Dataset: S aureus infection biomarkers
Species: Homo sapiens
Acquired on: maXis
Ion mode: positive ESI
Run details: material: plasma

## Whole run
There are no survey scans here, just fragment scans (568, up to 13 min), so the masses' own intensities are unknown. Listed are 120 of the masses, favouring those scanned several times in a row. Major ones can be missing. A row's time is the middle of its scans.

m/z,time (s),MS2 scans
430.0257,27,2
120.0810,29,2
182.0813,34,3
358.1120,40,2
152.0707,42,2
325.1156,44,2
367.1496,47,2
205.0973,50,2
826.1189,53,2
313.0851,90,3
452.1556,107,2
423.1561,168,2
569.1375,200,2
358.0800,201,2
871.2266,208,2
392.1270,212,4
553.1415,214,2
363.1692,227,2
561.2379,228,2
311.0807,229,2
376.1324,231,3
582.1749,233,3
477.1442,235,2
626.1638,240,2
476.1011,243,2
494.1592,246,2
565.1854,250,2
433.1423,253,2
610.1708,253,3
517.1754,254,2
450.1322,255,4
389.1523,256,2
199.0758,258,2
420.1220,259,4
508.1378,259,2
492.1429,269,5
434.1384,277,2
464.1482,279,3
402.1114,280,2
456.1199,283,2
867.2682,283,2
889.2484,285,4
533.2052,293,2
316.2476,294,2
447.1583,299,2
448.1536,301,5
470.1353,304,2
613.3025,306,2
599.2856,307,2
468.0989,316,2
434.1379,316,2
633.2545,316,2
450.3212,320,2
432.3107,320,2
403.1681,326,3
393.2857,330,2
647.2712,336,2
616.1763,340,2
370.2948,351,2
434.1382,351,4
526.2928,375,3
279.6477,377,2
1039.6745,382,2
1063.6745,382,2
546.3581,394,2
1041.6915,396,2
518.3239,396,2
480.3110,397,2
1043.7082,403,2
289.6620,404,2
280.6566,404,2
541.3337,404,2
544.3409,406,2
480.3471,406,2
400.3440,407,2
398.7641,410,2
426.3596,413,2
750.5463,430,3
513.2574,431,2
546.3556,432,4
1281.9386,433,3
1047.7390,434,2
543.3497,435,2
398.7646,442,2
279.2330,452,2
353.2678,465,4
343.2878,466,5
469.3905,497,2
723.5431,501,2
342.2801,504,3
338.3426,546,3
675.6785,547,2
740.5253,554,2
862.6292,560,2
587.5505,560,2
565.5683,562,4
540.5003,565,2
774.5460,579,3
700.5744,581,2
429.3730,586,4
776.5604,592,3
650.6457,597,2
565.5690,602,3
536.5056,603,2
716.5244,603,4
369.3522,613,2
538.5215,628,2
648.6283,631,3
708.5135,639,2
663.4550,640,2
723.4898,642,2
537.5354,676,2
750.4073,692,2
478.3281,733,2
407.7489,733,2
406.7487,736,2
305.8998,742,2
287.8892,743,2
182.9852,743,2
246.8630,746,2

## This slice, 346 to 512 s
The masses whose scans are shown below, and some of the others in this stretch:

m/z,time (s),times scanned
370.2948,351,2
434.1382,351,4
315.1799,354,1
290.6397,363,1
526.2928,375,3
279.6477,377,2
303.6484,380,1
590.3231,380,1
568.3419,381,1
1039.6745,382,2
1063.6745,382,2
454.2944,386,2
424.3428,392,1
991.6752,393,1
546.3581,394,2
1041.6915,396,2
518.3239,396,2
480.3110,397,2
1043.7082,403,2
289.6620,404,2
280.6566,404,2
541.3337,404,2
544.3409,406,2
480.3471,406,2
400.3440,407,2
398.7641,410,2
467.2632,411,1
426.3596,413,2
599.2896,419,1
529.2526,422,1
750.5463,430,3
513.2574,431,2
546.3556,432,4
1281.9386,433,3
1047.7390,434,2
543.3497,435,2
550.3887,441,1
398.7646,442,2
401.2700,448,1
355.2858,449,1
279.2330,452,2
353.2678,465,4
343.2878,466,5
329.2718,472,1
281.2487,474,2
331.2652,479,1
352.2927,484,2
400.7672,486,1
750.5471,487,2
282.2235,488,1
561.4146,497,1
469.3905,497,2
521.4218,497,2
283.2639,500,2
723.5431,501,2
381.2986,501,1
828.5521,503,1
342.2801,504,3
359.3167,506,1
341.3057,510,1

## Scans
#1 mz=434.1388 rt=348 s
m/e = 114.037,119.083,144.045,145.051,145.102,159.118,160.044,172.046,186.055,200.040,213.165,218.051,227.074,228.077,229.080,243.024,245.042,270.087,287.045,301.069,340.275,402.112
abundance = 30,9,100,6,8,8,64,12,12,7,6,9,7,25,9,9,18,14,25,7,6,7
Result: [M+H]+ of C20H23N3O6S; a weak lead is COC(=O)C(NC(=O)c1c(-c2ccccc2)noc1C)C1NC(C(=O)O)C(C)(C)S1 or something close to it.
Ranked candidates for C20H23N3O6S [M+H]+: COC(=O)C(NC(=O)c1c(-c2ccccc2)noc1C)C1NC(C(=O)O)C(C)(C)S1 0.24; not listed 0.76
Annotated peaks: 114.037 = C5H8NS+; 119.083 = C4H11N2O2+; 144.045 = C9H6NO+; 145.102 = C11H13+; 159.118 = C12H15+; 160.044 = C6H10NO2S+; 200.040 = C8H10NO3S+; 213.165 = C16H21+; 227.074 = C11H15O3S+; 228.077 = C12H10N3O2+; 243.024 = C12H7N2O2S+; 245.042 = C17H9S+; 270.087 = C14H12N3O3+; 402.112 = C19H20N3O5S+ loss of CH4O

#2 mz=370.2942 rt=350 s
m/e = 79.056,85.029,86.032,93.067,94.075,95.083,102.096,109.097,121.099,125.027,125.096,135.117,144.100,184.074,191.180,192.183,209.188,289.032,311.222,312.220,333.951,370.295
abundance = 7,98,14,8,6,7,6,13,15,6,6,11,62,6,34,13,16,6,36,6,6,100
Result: A weak lead: CAR 14:1, C21H40NO4, [M]+. A better scan would help confirm this.
Annotated peaks: 85.029 = C4H5O2+; 125.096 = C8H13O+; 135.117 = C10H15+; 191.180 = C14H23+; 311.222 = C18H31O4+ loss of C3H9N; 312.220 = C17H30NO4+ loss of C4H10; 370.295 = C21H40NO4+ (precursor)

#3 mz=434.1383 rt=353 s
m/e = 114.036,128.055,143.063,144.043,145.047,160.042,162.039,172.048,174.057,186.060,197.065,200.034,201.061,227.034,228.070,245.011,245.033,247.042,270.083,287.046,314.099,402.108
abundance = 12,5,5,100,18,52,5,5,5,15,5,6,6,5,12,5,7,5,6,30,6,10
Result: [M+H]+ of C20H23N3O6S; a weak lead is COC(=O)C(NC(=O)c1c(-c2ccccc2)noc1C)C1NC(C(=O)O)C(C)(C)S1 or something close to it.
Ranked candidates for C20H23N3O6S [M+H]+: COC(=O)C(NC(=O)c1c(-c2ccccc2)noc1C)C1NC(C(=O)O)C(C)(C)S1 0.24; not listed 0.76
Annotated peaks: 114.036 = C5H8NS+; 128.055 = C6H10NS+; 143.063 = C6H11N2S+; 144.043 = C9H6NO+; 162.039 = C9H8NS+; 174.057 = C7H12NO2S+; 186.060 = C8H12NO2S+; 228.070 = C10H14NO3S+; 314.099 = C16H16N3O2S+

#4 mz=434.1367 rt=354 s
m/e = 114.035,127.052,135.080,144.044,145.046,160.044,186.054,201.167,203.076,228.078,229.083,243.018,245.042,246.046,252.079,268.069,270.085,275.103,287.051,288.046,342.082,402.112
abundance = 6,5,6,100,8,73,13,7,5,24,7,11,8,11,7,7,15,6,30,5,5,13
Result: [M+H]+ of C20H23N3O6S; a weak lead is COC(=O)C(NC(=O)c1c(-c2ccccc2)noc1C)C1NC(C(=O)O)C(C)(C)S1 or something close to it.
Ranked candidates for C20H23N3O6S [M+H]+: COC(=O)C(NC(=O)c1c(-c2ccccc2)noc1C)C1NC(C(=O)O)C(C)(C)S1 0.24; not listed 0.76
Annotated peaks: 127.052 = C5H7N2O2+; 135.080 = C9H11O+; 144.044 = C9H6NO+; 160.044 = C6H10NO2S+; 203.076 = C9H15O3S+; 228.078 = C12H10N3O2+; 245.042 = C17H9S+; 246.046 = C9H12NO5S+; 275.103 = C14H15N2O4+; 288.046 = C13H10N3O3S+; 342.082 = C18H16NO4S+ loss of C2H8N2O2; 402.112 = C19H20N3O5S+ loss of CH4O

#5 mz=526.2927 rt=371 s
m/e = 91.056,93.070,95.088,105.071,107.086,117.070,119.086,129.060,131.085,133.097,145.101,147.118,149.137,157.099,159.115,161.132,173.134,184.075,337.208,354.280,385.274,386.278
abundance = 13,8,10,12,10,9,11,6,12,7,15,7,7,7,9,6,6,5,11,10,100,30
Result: The ion is C27H45NO7P+.

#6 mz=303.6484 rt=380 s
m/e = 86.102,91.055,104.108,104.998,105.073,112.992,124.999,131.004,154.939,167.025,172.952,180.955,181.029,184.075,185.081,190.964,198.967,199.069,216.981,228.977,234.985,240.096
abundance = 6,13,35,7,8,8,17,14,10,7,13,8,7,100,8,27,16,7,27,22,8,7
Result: By mass alone: 91.055 C7H7+.

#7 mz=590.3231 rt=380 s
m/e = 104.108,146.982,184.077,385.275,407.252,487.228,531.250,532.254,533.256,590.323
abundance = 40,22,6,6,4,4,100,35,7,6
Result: A weak lead: LPC 22:6, C30H50NO7P, [M+Na]+.
Annotated peaks: 104.108 = C5H14NO+; 146.982 = C2H5NaO4P+; 184.077 = C12H10NO+; 531.250 = C27H41NaO7P+ loss of C3H9N; 590.323 = C30H50NNaO7P+ (precursor)

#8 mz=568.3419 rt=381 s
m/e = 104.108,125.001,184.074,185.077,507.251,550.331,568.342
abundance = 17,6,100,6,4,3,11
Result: Comes out with scan 7, and the two masses fit one molecule, C30H50NO7P, as [M+Na]+ there and [M+H]+ here. Fragments are those of a lysophosphatidylcholine. Mass fits LPC 22:6, C30H50NO7P, as [M+H]+.
Annotated peaks: 104.108 = C5H14NO+; 125.001 = C2H6O4P+; 184.074 = C5H15NO4P+; 568.342 = C30H51NO7P+ (precursor)

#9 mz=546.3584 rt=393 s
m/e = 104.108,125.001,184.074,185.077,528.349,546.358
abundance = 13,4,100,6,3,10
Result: Fragments are those of a lysophosphatidylcholine. Mass fits LPC 20:3, C28H52NO7P, as [M+H]+.
Annotated peaks: 104.108 = C5H14NO+; 125.001 = C2H6O4P+; 184.074 = C5H15NO4P+; 546.358 = C28H53NO7P+ (precursor)

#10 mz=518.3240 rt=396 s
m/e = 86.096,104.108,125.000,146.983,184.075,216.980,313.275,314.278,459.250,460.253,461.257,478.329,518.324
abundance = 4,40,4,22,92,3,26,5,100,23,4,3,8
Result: Level 3: C24H50NO7P | [M+Na]+ | LPC 16:0 or isomer. Branching and the place of the chain on the backbone are not determined. Belongs to lysophosphatidylcholine.
Annotated peaks: 86.096 = C5H12N+; 104.108 = C5H14NO+; 146.983 = C2H5NaO4P+; 313.275 = C19H37O3+; 459.250 = C21H41NaO7P+ loss of C3H9N; 518.324 = C24H50NNaO7P+ (precursor)

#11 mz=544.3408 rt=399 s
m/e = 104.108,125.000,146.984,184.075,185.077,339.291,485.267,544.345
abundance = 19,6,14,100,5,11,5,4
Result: The ion is C26H52NNaO7P+. Likely class: Glycerophospholipids.
Annotated peaks: 104.108 = C5H14NO+; 146.984 = C4H4O4P+; 485.267 = C23H43NaO7P+ loss of C3H9N; 544.345 = C26H52NNaO7P+ (precursor)

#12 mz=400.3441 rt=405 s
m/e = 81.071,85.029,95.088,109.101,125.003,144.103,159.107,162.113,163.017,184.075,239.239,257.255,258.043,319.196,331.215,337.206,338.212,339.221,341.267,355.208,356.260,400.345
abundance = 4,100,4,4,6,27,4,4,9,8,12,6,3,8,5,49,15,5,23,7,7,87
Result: CAR 16:0, C23H45NO4, [M+H]+; acylcarnitine by its class-specific fragments. The spectrum gives chain length, not branching or attachment site.
Annotated peaks: 81.071 = C6H9+; 85.029 = C4H5O2+; 144.103 = C7H14NO2+; 162.113 = C7H16NO3+; 239.239 = C16H31O+; 341.267 = C20H37O4+ loss of C3H9N; 400.345 = C23H46NO4+ (precursor)

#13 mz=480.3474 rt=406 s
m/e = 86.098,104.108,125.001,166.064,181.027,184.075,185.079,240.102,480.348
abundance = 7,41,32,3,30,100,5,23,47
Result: The ion is C24H51NO6P+. Likely class: Glycerophospholipids.
Annotated peaks: 86.098 = C5H12N+; 104.108 = C5H14NO+; 125.001 = C2H6O4P+; 480.348 = C24H51NO6P+ (precursor)

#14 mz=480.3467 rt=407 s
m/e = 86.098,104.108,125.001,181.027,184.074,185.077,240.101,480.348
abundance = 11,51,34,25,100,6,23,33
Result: The ion is C24H51NO6P+. Likely class: Glycerophospholipids.
Annotated peaks: 86.098 = C5H12N+; 104.108 = C5H14NO+; 125.001 = C2H6O4P+; 184.074 = C5H15NO4P+; 480.348 = C24H51NO6P+ (precursor)

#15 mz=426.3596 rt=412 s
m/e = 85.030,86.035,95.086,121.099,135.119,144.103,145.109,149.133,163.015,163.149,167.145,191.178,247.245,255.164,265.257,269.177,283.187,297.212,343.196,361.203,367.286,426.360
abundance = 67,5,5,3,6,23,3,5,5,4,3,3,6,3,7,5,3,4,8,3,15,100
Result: Fragments are those of a acylcarnitine. Mass fits CAR 18:1, C25H47NO4, as [M+H]+.
Annotated peaks: 85.030 = C4H5O2+; 95.086 = C7H11+; 144.103 = C7H14NO2+; 149.133 = C11H17+; 163.149 = C12H19+; 247.245 = C18H31+; 269.177 = C15H25O4+; 367.286 = C22H39O4+ loss of C3H9N; 426.360 = C25H48NO4+ (precursor)

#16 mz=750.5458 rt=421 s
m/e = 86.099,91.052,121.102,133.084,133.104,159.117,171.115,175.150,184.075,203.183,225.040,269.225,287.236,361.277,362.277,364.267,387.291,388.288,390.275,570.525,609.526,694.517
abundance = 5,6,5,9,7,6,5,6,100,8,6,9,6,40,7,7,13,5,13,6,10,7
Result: The ion is C43H77NO7P+. Likely class: Glycerophospholipids.
Annotated peaks: 121.102 = C9H13+; 159.117 = C12H15+; 175.150 = C13H19+; 269.225 = C20H29+; 287.236 = C20H31O+; 361.277 = C23H37O3+; 387.291 = C25H39O3+; 388.288 = C24H38NO3+; 390.275 = C20H41NO4P+; 570.525 = C38H68NO2+; 609.526 = C41H69O3+; 694.517 = C40H73NO6P+ loss of C3H4O

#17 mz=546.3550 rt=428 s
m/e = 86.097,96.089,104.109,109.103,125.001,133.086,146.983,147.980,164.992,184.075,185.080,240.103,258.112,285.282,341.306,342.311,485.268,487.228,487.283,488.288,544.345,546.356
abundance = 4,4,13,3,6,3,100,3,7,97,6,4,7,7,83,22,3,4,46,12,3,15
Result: The ion is C26H54NNaO7P+. Likely class: Glycerophospholipids.
Annotated peaks: 86.097 = C5H12N+; 146.983 = C2H5NaO4P+; 164.992 = C2H7NaO5P+; 285.282 = C18H37O2+; 341.306 = C21H41O3+; 487.283 = C23H45NaO7P+ loss of C3H9N; 546.356 = C26H54NNaO7P+ (precursor)

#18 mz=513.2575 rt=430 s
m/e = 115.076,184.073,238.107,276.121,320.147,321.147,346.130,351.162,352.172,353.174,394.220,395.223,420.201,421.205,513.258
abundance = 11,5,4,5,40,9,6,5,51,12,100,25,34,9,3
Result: Likely formula C32H33FN2O3 ([M+H]+, ion C32H34FN2O3+). Likely class: Pyrroles.
Ranked candidates for C32H33FN2O3 [M+H]+: COC(=O)CCCCn1c(-c2ccc(F)cc2)c(-c2ccccc2)c(C(=O)Nc2ccccc2)c1C(C)C (in silico) 0.22; not listed 0.78
Annotated peaks: 115.076 = C6H11O2+; 276.121 = C19H15FN+; 513.258 = C32H34FN2O3+ (precursor)

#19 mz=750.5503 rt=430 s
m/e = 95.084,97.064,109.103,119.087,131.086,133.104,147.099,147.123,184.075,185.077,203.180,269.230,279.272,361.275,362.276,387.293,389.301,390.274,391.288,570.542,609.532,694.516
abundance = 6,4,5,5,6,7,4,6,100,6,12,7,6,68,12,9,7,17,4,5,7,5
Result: The ion is C43H77NO7P+. Likely class: Glycerophospholipids.
Annotated peaks: 97.064 = C6H9O+; 109.103 = C8H13+; 119.087 = C9H11+; 131.086 = C10H11+; 203.180 = C15H23+; 279.272 = C19H35O+; 361.275 = C23H37O3+; 609.532 = C41H69O3+; 694.516 = C40H73NO6P+ loss of C3H4O

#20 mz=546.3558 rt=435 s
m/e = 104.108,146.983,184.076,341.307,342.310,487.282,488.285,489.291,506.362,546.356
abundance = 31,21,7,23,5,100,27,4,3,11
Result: Lipid LPC 18:0 (C26H54NO7P, [M+Na]+), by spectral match. Compound class: lysophosphatidylcholine.
Annotated peaks: 104.108 = C5H14NO+; 146.983 = C2H5NaO4P+; 341.307 = C21H41O3+; 487.282 = C23H45NaO7P+ loss of C3H9N; 546.356 = C26H54NNaO7P+ (precursor)

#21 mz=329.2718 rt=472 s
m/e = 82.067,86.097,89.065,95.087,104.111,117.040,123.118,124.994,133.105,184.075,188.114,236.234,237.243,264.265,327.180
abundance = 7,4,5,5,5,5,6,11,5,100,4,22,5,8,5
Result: By mass alone: 123.118 C9H15+, 82.067 C5H8N+.

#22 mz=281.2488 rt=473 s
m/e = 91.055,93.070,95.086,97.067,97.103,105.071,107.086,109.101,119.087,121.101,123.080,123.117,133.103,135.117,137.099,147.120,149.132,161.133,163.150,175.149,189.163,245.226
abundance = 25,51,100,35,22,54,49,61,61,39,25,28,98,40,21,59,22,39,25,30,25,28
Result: The ion is C18H33O2+. Likely class: Fatty Acyls.
Annotated peaks: 91.055 = C7H7+; 93.070 = C7H9+; 95.086 = C7H11+; 97.103 = C7H13+; 105.071 = C8H9+; 107.086 = C8H11+; 109.101 = C8H13+; 119.087 = C9H11+; 121.101 = C9H13+; 123.080 = C8H11O+; 123.117 = C9H15+; 133.103 = C10H13+; 135.117 = C10H15+; 149.132 = C11H17+; 163.150 = C12H19+; 245.226 = C18H29+ loss of 2 H2O

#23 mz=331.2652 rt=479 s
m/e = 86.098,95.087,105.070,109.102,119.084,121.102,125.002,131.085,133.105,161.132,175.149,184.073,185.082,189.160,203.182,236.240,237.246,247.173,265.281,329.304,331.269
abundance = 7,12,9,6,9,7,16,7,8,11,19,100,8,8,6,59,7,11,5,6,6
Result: By mass alone: 121.102 C9H13+, 109.102 C8H13+, 105.070 C8H9+, 86.098 C5H12N+.

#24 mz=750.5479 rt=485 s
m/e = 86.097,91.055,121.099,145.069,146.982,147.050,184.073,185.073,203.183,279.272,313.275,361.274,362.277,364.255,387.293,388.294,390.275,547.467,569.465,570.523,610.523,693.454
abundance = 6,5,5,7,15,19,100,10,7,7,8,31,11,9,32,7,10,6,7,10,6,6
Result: The ion is C43H77NO7P+. Likely class: Glycerophospholipids.
Annotated peaks: 86.097 = C5H12N+; 91.055 = C7H7+; 184.073 = C5H15NO4P+; 279.272 = C19H35O+; 313.275 = C19H37O3+; 361.274 = C23H37O3+; 390.275 = C20H41NO4P+

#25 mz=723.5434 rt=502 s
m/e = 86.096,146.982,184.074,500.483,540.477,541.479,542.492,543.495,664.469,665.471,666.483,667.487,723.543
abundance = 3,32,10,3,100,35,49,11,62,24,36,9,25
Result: Likely formula C39H77N2O6P ([M+Na]+, ion C39H77N2NaO6P+).
Annotated peaks: 146.982 = C2H5NaO4P+; 664.469 = C36H68NNaO6P+ loss of C3H9N; 666.483 = C36H70NNaO6P+ loss of C3H7N; 723.543 = C39H77N2NaO6P+ (precursor)

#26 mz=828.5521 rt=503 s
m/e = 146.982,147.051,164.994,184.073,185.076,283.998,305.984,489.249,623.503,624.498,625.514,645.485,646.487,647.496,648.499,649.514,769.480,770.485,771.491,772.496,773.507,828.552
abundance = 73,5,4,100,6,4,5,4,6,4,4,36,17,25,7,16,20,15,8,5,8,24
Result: Best ion formula, uncertain: C46H80NNaO8P+. Likely class: Glycerophospholipids.
Annotated peaks: 146.982 = C2H5NaO4P+; 769.480 = C43H71NaO8P+ loss of C3H9N; 771.491 = C43H73NaO8P+ loss of C3H7N; 772.496 = C42H72NNaO8P+ loss of C4H8; 828.552 = C46H80NNaO8P+ (precursor)

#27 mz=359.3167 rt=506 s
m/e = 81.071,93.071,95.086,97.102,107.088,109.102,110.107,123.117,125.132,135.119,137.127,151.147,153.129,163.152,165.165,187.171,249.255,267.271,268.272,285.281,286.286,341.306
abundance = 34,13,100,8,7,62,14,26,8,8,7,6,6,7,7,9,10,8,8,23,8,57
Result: Probably MG 18:0, C21H42O4, as [M+H]+.
Annotated peaks: 81.071 = C6H9+; 93.071 = C7H9+; 95.086 = C7H11+; 97.102 = C7H13+; 109.102 = C8H13+; 123.117 = C9H15+; 125.132 = C9H17+; 151.147 = C11H19+; 153.129 = C10H17O+; 165.165 = C12H21+; 187.171 = C11H23O2+; 267.271 = C18H35O+ loss of C3H8O3; 285.281 = C18H37O2+ loss of C3H6O2; 341.306 = C21H41O3+ loss of H2O

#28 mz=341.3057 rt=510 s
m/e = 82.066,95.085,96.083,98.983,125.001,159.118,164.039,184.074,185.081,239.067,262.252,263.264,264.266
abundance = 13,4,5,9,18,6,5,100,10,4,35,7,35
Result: By mass alone: 82.066 C5H8N+.

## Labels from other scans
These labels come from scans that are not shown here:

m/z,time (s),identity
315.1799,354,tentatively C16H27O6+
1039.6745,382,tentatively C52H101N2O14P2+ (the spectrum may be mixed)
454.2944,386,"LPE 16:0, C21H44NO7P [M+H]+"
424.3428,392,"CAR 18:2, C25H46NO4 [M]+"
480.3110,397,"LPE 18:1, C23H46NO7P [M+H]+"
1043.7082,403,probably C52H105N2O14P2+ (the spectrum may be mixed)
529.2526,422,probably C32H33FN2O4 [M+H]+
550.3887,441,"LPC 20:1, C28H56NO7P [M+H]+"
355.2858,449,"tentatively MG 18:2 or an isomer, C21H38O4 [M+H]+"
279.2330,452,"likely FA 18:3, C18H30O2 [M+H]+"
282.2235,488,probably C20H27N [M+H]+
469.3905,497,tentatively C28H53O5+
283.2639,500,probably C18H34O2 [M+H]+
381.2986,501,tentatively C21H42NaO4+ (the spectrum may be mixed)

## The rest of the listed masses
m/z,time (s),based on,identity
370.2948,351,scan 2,"tentatively CAR 14:1, C21H40NO4 [M]+"
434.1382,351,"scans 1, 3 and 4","tentatively COC(=O)C(NC(=O)c1c(-c2ccccc2)noc1C)C1NC(C(=O)O)C(C)(C)S1 or an isomer, C20H23N3O6S [M+H]+"
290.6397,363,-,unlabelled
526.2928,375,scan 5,probably C27H45NO7P+
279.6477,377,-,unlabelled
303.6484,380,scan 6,unlabelled
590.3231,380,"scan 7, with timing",probably [M+Na]+ of the molecule that gives 568.3419 (LPC 22:6)
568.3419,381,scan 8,"LPC 22:6, C30H50NO7P [M+H]+"
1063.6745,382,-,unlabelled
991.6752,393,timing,probably [2M+H]+ of the molecule that gives 518.3239 (tentatively LPC 16:0 or an isomer)
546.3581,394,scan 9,"LPC 20:3, C28H52NO7P [M+H]+"
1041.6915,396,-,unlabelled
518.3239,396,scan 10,"tentatively LPC 16:0 or an isomer, C24H50NO7P [M+Na]+"
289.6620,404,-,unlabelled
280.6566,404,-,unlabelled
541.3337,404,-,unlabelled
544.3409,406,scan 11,C26H52NNaO7P+
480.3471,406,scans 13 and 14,C24H51NO6P+
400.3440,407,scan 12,"CAR 16:0, C23H45NO4 [M+H]+"
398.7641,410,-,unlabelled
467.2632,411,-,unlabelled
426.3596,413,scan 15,"CAR 18:1, C25H47NO4 [M+H]+"
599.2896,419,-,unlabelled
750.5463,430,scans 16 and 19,C43H77NO7P+
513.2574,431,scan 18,probably C32H33FN2O3 [M+H]+
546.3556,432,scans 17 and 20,"putatively LPC 18:0, C26H54NO7P [M+Na]+"
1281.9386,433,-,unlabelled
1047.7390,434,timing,probably [2M+H]+ of the molecule that gives 546.3556 (putatively LPC 18:0)
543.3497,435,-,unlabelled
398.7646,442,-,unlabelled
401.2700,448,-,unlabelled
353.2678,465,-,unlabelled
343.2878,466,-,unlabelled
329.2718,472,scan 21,unlabelled
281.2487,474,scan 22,C18H33O2+
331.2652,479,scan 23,unlabelled
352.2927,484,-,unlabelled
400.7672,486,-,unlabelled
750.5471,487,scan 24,C43H77NO7P+
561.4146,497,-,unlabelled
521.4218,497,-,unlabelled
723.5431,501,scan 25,probably C39H77N2O6P [M+Na]+
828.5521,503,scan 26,tentatively C46H80NNaO8P+
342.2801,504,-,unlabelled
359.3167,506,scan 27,"likely MG 18:0, C21H42O4 [M+H]+"
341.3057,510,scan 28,unlabelled

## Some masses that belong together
- At 381 s, 2 masses probably come from one molecule, LPC 22:6 (C30H50NO7P): 568.3419 [M+H]+ and 590.3231 [M+Na]+.
- At 396 s, 2 masses probably come from one molecule, tentatively LPC 16:0 or an isomer (C24H50NO7P): 518.3239 [M+Na]+ and 991.6752 [2M+H]+.
- At 432 s, 2 masses probably come from one molecule, putatively LPC 18:0 (C26H54NO7P): 546.3556 [M+Na]+ and 1047.7390 [2M+H]+.